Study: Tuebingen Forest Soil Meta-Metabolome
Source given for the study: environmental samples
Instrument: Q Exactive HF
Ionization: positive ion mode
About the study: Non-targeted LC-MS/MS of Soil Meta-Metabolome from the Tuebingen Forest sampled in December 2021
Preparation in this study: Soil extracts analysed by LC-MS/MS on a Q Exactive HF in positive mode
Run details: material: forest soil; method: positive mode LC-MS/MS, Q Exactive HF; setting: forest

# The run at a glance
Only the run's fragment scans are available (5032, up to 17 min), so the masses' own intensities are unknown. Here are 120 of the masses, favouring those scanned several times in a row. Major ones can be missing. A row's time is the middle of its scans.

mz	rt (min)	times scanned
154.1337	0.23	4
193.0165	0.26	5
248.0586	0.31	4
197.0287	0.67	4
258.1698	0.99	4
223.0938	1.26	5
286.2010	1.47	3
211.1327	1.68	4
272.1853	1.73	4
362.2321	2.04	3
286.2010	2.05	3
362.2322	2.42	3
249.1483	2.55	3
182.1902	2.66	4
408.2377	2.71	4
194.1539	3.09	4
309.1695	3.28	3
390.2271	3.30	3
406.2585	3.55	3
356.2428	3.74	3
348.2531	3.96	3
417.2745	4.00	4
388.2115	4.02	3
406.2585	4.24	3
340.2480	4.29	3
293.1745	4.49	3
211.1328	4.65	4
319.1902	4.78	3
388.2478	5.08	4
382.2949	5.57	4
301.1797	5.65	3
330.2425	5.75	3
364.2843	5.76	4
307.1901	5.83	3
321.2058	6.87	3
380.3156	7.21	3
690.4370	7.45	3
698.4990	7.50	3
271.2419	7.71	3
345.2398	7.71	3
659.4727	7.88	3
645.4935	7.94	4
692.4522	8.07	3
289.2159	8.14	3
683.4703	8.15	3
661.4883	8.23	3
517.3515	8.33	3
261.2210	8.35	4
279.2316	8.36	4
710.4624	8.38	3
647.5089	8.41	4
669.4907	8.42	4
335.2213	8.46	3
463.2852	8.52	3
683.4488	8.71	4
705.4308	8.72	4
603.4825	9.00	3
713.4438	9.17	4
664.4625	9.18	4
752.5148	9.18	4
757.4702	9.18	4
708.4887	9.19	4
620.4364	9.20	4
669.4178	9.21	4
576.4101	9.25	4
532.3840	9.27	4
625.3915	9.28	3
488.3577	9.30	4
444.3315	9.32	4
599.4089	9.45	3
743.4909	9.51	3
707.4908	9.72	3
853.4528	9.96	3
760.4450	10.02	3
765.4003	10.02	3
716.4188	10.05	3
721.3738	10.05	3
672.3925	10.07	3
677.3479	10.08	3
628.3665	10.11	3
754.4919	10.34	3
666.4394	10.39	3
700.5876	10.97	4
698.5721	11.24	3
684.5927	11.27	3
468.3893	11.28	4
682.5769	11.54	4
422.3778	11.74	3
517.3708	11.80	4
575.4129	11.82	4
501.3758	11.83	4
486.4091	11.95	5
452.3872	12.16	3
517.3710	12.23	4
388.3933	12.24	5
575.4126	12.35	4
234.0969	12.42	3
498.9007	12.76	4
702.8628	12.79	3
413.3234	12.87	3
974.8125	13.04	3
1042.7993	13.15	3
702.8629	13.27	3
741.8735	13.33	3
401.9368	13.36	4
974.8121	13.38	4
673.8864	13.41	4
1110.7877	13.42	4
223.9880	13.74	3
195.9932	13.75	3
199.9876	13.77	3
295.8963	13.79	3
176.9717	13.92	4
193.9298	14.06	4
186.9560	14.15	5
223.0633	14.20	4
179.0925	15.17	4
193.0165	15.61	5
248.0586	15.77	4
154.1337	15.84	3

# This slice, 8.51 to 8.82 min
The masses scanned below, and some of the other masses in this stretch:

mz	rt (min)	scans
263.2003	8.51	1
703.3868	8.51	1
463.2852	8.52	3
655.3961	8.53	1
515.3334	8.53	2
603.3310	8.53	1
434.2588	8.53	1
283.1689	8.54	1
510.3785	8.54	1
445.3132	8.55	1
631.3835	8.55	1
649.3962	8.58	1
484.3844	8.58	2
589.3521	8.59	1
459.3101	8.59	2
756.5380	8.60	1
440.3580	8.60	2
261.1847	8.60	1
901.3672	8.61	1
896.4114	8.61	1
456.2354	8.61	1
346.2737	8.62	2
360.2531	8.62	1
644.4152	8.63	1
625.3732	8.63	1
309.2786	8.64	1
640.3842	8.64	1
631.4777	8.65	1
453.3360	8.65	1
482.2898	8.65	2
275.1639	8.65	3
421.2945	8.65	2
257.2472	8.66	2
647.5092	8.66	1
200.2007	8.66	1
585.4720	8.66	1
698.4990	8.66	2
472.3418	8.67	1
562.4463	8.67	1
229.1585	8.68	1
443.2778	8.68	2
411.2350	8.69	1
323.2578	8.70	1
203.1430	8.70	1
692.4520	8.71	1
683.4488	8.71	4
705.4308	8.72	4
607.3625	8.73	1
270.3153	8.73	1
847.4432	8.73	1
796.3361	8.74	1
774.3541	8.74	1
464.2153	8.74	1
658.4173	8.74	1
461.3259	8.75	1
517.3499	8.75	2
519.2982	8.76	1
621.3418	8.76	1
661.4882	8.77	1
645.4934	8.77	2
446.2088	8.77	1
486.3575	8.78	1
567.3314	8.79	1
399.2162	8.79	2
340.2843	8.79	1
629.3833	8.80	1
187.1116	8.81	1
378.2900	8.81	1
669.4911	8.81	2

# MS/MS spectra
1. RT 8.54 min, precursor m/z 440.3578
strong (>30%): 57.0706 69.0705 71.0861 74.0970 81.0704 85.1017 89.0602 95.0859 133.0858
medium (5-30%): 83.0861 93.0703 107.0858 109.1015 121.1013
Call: The ion is C22H50NO7+. Class: Organooxygen compounds.
Assigned peaks:
m/z 109.1015 C8H13+
m/z 107.0858 C8H11+
m/z 95.0859 C7H11+
m/z 93.0703 C7H9+
m/z 89.0602 C4H9O2+
m/z 85.1017 C6H13+
m/z 83.0861 C6H11+
m/z 81.0704 C6H9+
m/z 71.0861 C5H11+
m/z 69.0705 C5H9+
m/z 57.0706 C4H9+

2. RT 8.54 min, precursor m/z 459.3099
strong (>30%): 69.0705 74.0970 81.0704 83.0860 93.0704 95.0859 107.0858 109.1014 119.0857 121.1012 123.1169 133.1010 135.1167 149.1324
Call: The ion is C28H43O5+.
Assigned peaks:
m/z 149.1324 C11H17+
m/z 119.0857 C9H11+
m/z 109.1014 C8H13+
m/z 107.0858 C8H11+
m/z 95.0859 C7H11+
m/z 93.0704 C7H9+
m/z 83.0860 C6H11+
m/z 81.0704 C6H9+
m/z 69.0705 C5H9+

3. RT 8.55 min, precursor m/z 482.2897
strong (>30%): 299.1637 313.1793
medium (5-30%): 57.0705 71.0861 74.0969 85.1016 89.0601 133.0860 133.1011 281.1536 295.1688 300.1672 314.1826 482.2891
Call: By mass alone: 89.0601 C4H9O2+, 85.1016 C6H13+, 74.0969 C4H12N+, 71.0861 C5H11+.

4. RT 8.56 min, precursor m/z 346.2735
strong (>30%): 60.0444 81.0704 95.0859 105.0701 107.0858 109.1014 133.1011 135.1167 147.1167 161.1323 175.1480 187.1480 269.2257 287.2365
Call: The ion is C22H36NO2+. Class: Prenol lipids.
Assigned peaks:
m/z 287.2365 C20H31O+
m/z 187.1480 C14H19+
m/z 175.1480 C13H19+
m/z 161.1323 C12H17+
m/z 109.1014 C8H13+
m/z 107.0858 C8H11+
m/z 105.0701 C8H9+
m/z 95.0859 C7H11+
m/z 81.0704 C6H9+
m/z 60.0444 C2H6NO+

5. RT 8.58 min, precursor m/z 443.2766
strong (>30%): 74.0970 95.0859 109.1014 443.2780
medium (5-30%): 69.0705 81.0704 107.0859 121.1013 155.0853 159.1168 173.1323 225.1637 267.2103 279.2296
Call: Likely formula C25H40O5 ([M+Na]+, ion C25H40NaO5+).
Assigned peaks:
m/z 443.2780 C25H40NaO5+ (precursor)
m/z 279.2296 C16H32NaO2+
m/z 267.2103 C20H27+
m/z 225.1637 C17H21+
m/z 155.0853 C12H11+
m/z 109.1014 C8H13+
m/z 107.0859 C8H11+
m/z 95.0859 C7H11+
m/z 81.0704 C6H9+
m/z 69.0705 C5H9+

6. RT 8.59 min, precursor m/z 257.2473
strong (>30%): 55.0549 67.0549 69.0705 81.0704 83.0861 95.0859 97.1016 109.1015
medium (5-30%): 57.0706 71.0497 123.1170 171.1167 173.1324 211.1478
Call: The ion is C16H33O2+.
Assigned peaks:
m/z 109.1015 C8H13+
m/z 97.1016 C7H13+
m/z 95.0859 C7H11+
m/z 83.0861 C6H11+
m/z 81.0704 C6H9+
m/z 71.0497 C4H7O+
m/z 69.0705 C5H9+
m/z 67.0549 C5H7+
m/z 57.0706 C4H9+
m/z 55.0549 C4H7+
Chance of each structure for C16H32O2 [M+H]+:
16-hydroxyhexadecan-2-one, CC(=O)CCCCCCCCCCCCCCO, p=0.09
OCCCCCCC=CCCCCCCCCO (in silico), p=0.08
none of these, p=0.83

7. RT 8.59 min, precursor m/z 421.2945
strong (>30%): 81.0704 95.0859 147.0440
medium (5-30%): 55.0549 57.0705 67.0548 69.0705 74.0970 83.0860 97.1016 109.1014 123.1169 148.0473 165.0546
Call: Elutes with scan 5, and the two masses fit one molecule, C25H40O5, as [M+Na]+ there and [M+H]+ here. [M+H]+ of C25H40O5; a weak lead is O=C(C=Cc1ccc(O)cc1)OC(CCCCCCO)CCCCCCCCCO or something close to it.
Assigned peaks:
m/z 165.0546 C9H9O3+
m/z 147.0440 C9H7O2+
m/z 109.1014 C8H13+
m/z 97.1016 C7H13+
m/z 95.0859 C7H11+
m/z 83.0860 C6H11+
m/z 81.0704 C6H9+
m/z 69.0705 C5H9+
m/z 67.0548 C5H7+
m/z 57.0705 C4H9+
m/z 55.0549 C4H7+
Chance of each structure for C25H40O5 [M+H]+:
O=C(C=Cc1ccc(O)cc1)OC(CCCCCCO)CCCCCCCCCO, p=0.32
none of these, p=0.68

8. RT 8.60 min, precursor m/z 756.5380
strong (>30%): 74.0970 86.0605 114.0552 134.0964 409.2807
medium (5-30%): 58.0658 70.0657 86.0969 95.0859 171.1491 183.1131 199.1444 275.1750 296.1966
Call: By mass alone: 171.1491 C9H19N2O+, 134.0964 C9H12N+, 114.0552 C5H8NO2+, 95.0859 C7H11+, 86.0969 C5H12N+, 86.0605 C4H8NO+, 74.0970 C4H12N+.

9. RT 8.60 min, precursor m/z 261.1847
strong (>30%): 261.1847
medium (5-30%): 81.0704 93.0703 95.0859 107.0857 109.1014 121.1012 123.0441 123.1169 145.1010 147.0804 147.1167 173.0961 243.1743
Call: The ion is C17H25O2+.
Assigned peaks:
m/z 261.1847 C17H25O2+ (precursor)
m/z 243.1743 C17H23O+
m/z 173.0961 C12H13O+
m/z 123.0441 C7H7O2+
m/z 109.1014 C8H13+
m/z 107.0857 C8H11+
m/z 95.0859 C7H11+
m/z 93.0703 C7H9+
m/z 81.0704 C6H9+

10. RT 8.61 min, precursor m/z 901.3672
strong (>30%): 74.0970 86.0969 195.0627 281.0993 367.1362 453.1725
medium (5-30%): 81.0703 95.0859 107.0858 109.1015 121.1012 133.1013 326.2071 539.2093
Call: By mass alone: 109.1015 C8H13+, 107.0858 C8H11+, 95.0859 C7H11+, 86.0969 C5H12N+, 81.0703 C6H9+, 74.0970 C4H12N+.

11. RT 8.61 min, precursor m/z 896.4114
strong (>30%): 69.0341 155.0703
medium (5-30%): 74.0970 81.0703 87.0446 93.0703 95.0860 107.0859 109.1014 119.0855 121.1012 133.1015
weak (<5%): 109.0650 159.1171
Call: Tentatively CC(O)CC(=O)OC(C)CC(=O)OC(C)CC(=O)OC(C)CC(=O)OC(C)CC(=O)OC(C)CC(=O)OC(C)CC(=O)OC(C)CC(=O)OC(C)CC(=O)OC(C)CC(=O)O (C40H62O21, [M+NH4]+). Class: Carboxylic acids and derivatives. Another ion of the same compound would help confirm this.
Assigned peaks:
m/z 155.0703 C8H11O3+
m/z 119.0855 C9H11+
m/z 109.1014 C8H13+
m/z 109.0650 C7H9O+
m/z 107.0859 C8H11+
m/z 95.0860 C7H11+
m/z 93.0703 C7H9+
m/z 87.0446 C4H7O2+
m/z 81.0703 C6H9+
m/z 69.0341 C4H5O+

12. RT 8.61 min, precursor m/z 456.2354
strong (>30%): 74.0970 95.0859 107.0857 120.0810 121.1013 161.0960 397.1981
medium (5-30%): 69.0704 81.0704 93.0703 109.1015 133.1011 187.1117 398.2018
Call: Formula candidates: C19H39NO9P+ 0.67; C24H35NNaO6+ 0.08. Under C19H39NO9P+: fragments: 397.1981 C17H34O8P+, 187.1117 C13H15O+, 161.0960 C11H13O+, 120.0810 C8H10N+, 109.1015 C8H13+, 107.0857 C8H11+, 95.0859 C7H11+, 93.0703 C7H9+, 81.0704 C6H9+, 74.0970 C4H12N+, 69.0704 C5H9+.

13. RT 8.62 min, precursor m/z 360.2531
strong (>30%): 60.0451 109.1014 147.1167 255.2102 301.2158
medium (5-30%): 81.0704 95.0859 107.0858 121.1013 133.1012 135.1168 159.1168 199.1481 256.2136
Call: Likely formula C22H33NO3 ([M+H]+, ion C22H34NO3+). Class: Prenol lipids.
Assigned peaks:
m/z 301.2158 C20H29O2+
m/z 255.2102 C19H27+
m/z 199.1481 C15H19+
m/z 109.1014 C8H13+
m/z 107.0858 C8H11+
m/z 95.0859 C7H11+
m/z 81.0704 C6H9+
m/z 60.0451 C2H6NO+

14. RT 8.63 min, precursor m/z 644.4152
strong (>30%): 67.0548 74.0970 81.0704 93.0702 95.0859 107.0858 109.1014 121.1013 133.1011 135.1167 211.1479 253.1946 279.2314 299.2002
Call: By mass alone: 109.1014 C8H13+, 107.0858 C8H11+, 95.0859 C7H11+, 93.0702 C7H9+, 81.0704 C6H9+, 74.0970 C4H12N+.

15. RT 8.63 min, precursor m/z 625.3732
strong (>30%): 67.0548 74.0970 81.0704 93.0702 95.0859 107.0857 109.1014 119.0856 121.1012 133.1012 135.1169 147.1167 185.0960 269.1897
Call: By mass alone: 119.0856 C9H11+, 109.1014 C8H13+, 107.0857 C8H11+, 95.0859 C7H11+, 93.0702 C7H9+, 81.0704 C6H9+, 74.0970 C4H12N+, 67.0548 C5H7+.

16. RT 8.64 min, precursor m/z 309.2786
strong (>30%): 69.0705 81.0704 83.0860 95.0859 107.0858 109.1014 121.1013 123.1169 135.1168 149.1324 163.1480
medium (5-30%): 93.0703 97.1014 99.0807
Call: The ion is C20H37O2+. Class: Fatty Acyls.
Assigned peaks:
m/z 163.1480 C12H19+
m/z 149.1324 C11H17+
m/z 109.1014 C8H13+
m/z 107.0858 C8H11+
m/z 99.0807 C6H11O+
m/z 97.1014 C7H13+
m/z 95.0859 C7H11+
m/z 93.0703 C7H9+
m/z 83.0860 C6H11+
m/z 81.0704 C6H9+
m/z 69.0705 C5H9+

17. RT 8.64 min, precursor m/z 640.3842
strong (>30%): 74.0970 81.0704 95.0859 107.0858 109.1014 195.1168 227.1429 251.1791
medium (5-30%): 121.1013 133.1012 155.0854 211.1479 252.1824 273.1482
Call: Formula candidates: C37H54NO8+ 0.72. Under C37H54NO8+: assigned product ions: 273.1482 C17H21O3+, 251.1791 C19H23+, 227.1429 C16H19O+, 211.1479 C16H19+, 195.1168 C15H15+, 155.0854 C12H11+, 109.1014 C8H13+, 107.0858 C8H11+, 95.0859 C7H11+, 81.0704 C6H9+, 74.0970 C4H12N+.

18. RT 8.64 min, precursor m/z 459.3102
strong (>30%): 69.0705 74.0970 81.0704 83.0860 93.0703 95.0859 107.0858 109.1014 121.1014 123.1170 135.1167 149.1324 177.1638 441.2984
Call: The ion is C28H43O5+.
Assigned peaks:
m/z 177.1638 C13H21+
m/z 149.1324 C11H17+
m/z 109.1014 C8H13+
m/z 107.0858 C8H11+
m/z 95.0859 C7H11+
m/z 93.0703 C7H9+
m/z 83.0860 C6H11+
m/z 81.0704 C6H9+
m/z 69.0705 C5H9+
Chance of each structure for C28H42O5 [M+H]+:
CC(C)C(C)C=CC(C)C1CCC2(C3=CC(O)C4CC(O)CCC4(C)C3=O)OC(=O)CC12C, p=0.06
Chaxine B, CC(C)C(C)C=CC(C)C1CCC2C(=CC(=O)OC3(C)CCC(O)CC3=O)C(=O)CCC21C, p=0.06
12-epi-19-O-methylscalarin, COC1OC(=O)C2=CCC3C4(C)CCC5C(C)(C)CCCC5(C)C4CC(OC(C)=O)C3(C)C21, p=0.05
CC(C)C(C)C=CC(C)C1CCC2C34CCC5C6OOC6CCC5(C)C3C(OO4)C(=O)C12C, p=0.03
none of these, p=0.80

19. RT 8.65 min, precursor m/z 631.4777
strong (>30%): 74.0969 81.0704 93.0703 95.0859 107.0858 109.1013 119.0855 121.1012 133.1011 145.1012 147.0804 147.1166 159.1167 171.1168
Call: By mass alone: 119.0855 C9H11+, 109.1013 C8H13+, 107.0858 C8H11+, 95.0859 C7H11+, 93.0703 C7H9+, 81.0704 C6H9+, 74.0969 C4H12N+.

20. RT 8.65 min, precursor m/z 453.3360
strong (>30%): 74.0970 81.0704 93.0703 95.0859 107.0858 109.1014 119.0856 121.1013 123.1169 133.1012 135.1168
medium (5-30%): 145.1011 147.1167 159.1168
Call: The ion is C30H45O3+. Class: Prenol lipids.
Assigned peaks:
m/z 119.0856 C9H11+
m/z 109.1014 C8H13+
m/z 107.0858 C8H11+
m/z 95.0859 C7H11+
m/z 93.0703 C7H9+
m/z 81.0704 C6H9+

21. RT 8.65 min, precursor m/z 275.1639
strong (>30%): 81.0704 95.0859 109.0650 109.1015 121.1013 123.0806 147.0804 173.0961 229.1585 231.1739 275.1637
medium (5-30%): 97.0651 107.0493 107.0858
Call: Likely formula C17H22O3 ([M+H]+, ion C17H23O3+). Class: Prenol lipids.
Assigned peaks:
m/z 275.1637 C17H23O3+ (precursor)
m/z 231.1739 C16H23O+
m/z 229.1585 C16H21O+
m/z 173.0961 C12H13O+
m/z 123.0806 C8H11O+
m/z 109.1015 C8H13+
m/z 109.0650 C7H9O+
m/z 107.0858 C8H11+
m/z 107.0493 C7H7O+
m/z 97.0651 C6H9O+
m/z 95.0859 C7H11+
m/z 81.0704 C6H9+
Chance of each structure for C17H22O3 [M+H]+:
Podocarpic acid, CC1(C(=O)O)CCCC2(C)c3cc(O)ccc3CCC12, p=0.30
CC1(C(=O)O)CCCC2(C)C3C=CC(=O)C=C3CCC12 (in silico), p=0.03
none of these, p=0.67

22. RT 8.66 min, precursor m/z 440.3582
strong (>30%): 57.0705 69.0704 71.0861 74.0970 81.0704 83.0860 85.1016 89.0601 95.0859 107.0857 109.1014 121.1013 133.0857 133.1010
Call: The ion is C22H50NO7+. Class: Organooxygen compounds. A better scan would help confirm this.
Assigned peaks:
m/z 109.1014 C8H13+
m/z 107.0857 C8H11+
m/z 95.0859 C7H11+
m/z 89.0601 C4H9O2+
m/z 85.1016 C6H13+
m/z 83.0860 C6H11+
m/z 81.0704 C6H9+
m/z 71.0861 C5H11+
m/z 69.0704 C5H9+
m/z 57.0705 C4H9+

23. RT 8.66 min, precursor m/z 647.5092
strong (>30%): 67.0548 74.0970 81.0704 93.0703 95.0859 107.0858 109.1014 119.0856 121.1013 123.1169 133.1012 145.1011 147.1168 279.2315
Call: By mass alone: 119.0856 C9H11+, 109.1014 C8H13+, 107.0858 C8H11+, 95.0859 C7H11+, 93.0703 C7H9+, 81.0704 C6H9+, 74.0970 C4H12N+.

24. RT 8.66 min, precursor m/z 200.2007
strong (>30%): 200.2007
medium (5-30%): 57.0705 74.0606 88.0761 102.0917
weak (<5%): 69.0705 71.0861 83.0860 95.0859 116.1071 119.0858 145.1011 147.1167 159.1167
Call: [M+H]+ of C12H25NO; probably Dodecanamide, CCCCCCCCCCCC(N)=O or a near isomer. Class: Fatty Acyls.
Assigned peaks:
m/z 200.2007 C12H26NO+ (precursor)
m/z 116.1071 C6H14NO+
m/z 102.0917 C5H12NO+
m/z 95.0859 C7H11+
m/z 88.0761 C4H10NO+
m/z 83.0860 C6H11+
m/z 74.0606 C3H8NO+
m/z 71.0861 C5H11+
m/z 69.0705 C5H9+
m/z 57.0705 C4H9+

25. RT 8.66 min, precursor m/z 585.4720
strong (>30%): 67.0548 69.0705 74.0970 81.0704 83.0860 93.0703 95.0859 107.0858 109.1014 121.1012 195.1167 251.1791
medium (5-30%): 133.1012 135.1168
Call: By mass alone: 109.1014 C8H13+, 107.0858 C8H11+, 95.0859 C7H11+, 93.0703 C7H9+, 83.0860 C6H11+, 81.0704 C6H9+, 74.0970 C4H12N+.

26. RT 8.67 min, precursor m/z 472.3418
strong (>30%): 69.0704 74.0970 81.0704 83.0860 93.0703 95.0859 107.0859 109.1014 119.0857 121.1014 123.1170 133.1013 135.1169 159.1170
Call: Best ion formula, uncertain: C29H46NO4+. The call may need more than this one scan.
Assigned peaks:
m/z 119.0857 C9H11+
m/z 109.1014 C8H13+
m/z 107.0859 C8H11+
m/z 95.0859 C7H11+
m/z 93.0703 C7H9+
m/z 83.0860 C6H11+
m/z 81.0704 C6H9+
m/z 74.0970 C4H12N+
m/z 69.0704 C5H9+

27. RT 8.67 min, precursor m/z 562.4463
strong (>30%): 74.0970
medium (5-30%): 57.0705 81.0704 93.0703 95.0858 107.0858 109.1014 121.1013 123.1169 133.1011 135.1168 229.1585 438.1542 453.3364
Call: Formula candidates: C34H60NO5+ 0.82. Under C34H60NO5+: fragments: 229.1585 C16H21O+, 109.1014 C8H13+, 107.0858 C8H11+, 95.0858 C7H11+, 93.0703 C7H9+, 81.0704 C6H9+, 57.0705 C4H9+.

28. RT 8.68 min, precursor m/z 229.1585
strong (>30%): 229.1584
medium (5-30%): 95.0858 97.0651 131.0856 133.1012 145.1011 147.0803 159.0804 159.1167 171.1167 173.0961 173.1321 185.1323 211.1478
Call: The ion is C16H21O+. Possibly formed in the source.
Assigned peaks:
m/z 229.1584 C16H21O+ (precursor)
m/z 211.1478 C16H19+
m/z 185.1323 C14H17+
m/z 173.0961 C12H13O+
m/z 159.0804 C11H11O+
m/z 97.0651 C6H9O+
m/z 95.0858 C7H11+

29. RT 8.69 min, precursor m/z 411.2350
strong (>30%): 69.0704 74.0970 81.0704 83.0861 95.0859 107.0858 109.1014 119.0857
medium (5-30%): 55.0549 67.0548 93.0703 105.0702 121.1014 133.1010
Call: By mass alone: 119.0857 C9H11+, 109.1014 C8H13+, 107.0858 C8H11+, 105.0702 C8H9+, 95.0859 C7H11+, 93.0703 C7H9+, 83.0861 C6H11+, 81.0704 C6H9+, 74.0970 C4H12N+.

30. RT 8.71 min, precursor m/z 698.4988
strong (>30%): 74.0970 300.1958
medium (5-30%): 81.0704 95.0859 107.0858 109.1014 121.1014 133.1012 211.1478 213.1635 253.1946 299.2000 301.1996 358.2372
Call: By mass alone: 109.1014 C8H13+, 107.0858 C8H11+, 95.0859 C7H11+, 81.0704 C6H9+, 74.0970 C4H12N+.

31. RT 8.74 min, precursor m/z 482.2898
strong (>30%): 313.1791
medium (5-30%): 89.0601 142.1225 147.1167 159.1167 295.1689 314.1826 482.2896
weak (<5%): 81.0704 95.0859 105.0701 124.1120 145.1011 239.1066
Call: Best ion formula, uncertain: C29H40NO5+. Another ion of the same compound would help confirm this.

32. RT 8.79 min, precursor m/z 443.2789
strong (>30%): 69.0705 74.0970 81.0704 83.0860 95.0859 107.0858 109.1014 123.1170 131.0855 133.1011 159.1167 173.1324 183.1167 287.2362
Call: Appears at about the same time as scan 7, and the two masses fit one molecule, C25H40O5, as [M+H]+ there and [M+Na]+ here. From this scan alone: Best ion formula, uncertain: C27H39O5+.
Assigned peaks:
m/z 183.1167 C14H15+
m/z 109.1014 C8H13+
m/z 107.0858 C8H11+
m/z 95.0859 C7H11+
m/z 83.0860 C6H11+
m/z 81.0704 C6H9+
m/z 69.0705 C5H9+

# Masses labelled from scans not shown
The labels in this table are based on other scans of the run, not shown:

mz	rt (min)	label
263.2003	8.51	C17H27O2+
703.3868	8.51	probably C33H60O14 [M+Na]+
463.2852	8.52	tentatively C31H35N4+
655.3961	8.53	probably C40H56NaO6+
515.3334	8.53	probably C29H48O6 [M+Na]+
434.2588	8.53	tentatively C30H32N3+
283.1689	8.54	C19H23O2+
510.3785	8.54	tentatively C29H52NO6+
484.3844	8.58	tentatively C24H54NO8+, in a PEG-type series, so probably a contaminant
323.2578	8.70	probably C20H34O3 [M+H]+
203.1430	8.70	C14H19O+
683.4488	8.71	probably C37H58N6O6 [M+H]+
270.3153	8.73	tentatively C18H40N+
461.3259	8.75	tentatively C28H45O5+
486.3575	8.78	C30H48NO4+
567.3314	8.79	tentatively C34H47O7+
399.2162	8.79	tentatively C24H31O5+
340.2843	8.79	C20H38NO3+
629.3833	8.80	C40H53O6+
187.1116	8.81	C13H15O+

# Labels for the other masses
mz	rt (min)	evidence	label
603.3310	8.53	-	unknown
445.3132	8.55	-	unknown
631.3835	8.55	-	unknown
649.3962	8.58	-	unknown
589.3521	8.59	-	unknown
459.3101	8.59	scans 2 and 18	C28H43O5+
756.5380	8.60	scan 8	unknown
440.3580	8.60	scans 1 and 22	C22H50NO7+, in a PEG-type series, so probably a contaminant
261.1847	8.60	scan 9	C17H25O2+
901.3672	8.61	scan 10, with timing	probably [M+Na]+ of the molecule that gives 896.4114 (C40H62O21)
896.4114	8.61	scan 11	tentatively CC(O)CC(=O)OC(C)CC(=O)OC(C)CC(=O)OC(C)CC(=O)OC(C)CC(=O)OC(C)CC(=O)OC(C)CC(=O)OC(C)CC(=O)OC(C)CC(=O)OC(C)CC(=O)O, C40H62O21 [M+NH4]+
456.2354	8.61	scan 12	unknown
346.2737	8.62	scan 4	C22H36NO2+
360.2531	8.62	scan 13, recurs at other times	probably C22H33NO3 [M+H]+ (perhaps background, or a peak's tail)
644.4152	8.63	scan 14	unknown
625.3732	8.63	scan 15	unknown
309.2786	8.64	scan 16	C20H37O2+
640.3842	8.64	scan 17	unknown
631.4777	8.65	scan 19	unknown
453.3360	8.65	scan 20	C30H45O3+
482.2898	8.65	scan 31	tentatively C29H40NO5+
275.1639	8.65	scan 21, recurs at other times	probably C17H22O3 [M+H]+ (perhaps background, or a peak's tail)
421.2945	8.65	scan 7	tentatively O=C(C=Cc1ccc(O)cc1)OC(CCCCCCO)CCCCCCCCCO or an isomer, C25H40O5 [M+H]+
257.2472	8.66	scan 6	C16H33O2+
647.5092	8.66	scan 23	unknown
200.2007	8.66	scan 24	likely Dodecanamide or an isomer, C12H25NO [M+H]+, usually a lab contaminant
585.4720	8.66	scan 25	unknown
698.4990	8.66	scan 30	unknown
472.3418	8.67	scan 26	tentatively C29H46NO4+
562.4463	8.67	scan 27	unknown
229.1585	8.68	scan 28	C16H21O+
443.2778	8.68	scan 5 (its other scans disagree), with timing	probably [M+Na]+ of the molecule that gives 421.2945 (tentatively O=C(C=Cc1ccc(O)cc1)OC(CCCCCCO)CCCCCCCCCO or an isomer)
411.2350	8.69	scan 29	unknown
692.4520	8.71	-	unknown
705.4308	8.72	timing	probably [M+Na]+ of the molecule that gives 683.4488 (C37H58N6O6)
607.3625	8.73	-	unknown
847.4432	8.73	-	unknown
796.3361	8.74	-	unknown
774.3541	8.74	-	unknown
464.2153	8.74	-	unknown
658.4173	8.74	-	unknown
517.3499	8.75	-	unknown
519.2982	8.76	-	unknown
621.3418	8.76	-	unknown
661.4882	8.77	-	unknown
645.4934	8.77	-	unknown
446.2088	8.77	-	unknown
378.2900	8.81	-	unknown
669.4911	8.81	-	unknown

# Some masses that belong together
- At 8.61 min, 2 masses probably come from one molecule, tentatively CC(O)CC(=O)OC(C)CC(=O)OC(C)CC(=O)OC(C)CC(=O)OC(C)CC(=O)OC(C)CC(=O)OC(C)CC(=O)OC(C)CC(=O)OC(C)CC(=O)OC(C)CC(=O)O (C40H62O21): 896.4114 [M+NH4]+ and 901.3672 [M+Na]+.
- At 8.65 min, 2 masses probably come from one molecule, tentatively O=C(C=Cc1ccc(O)cc1)OC(CCCCCCO)CCCCCCCCCO or an isomer (C25H40O5): 421.2945 [M+H]+ and 443.2778 [M+Na]+.
- At 8.71 min, 2 masses probably come from one molecule, C37H58N6O6: 683.4488 [M+H]+ and 705.4308 [M+Na]+.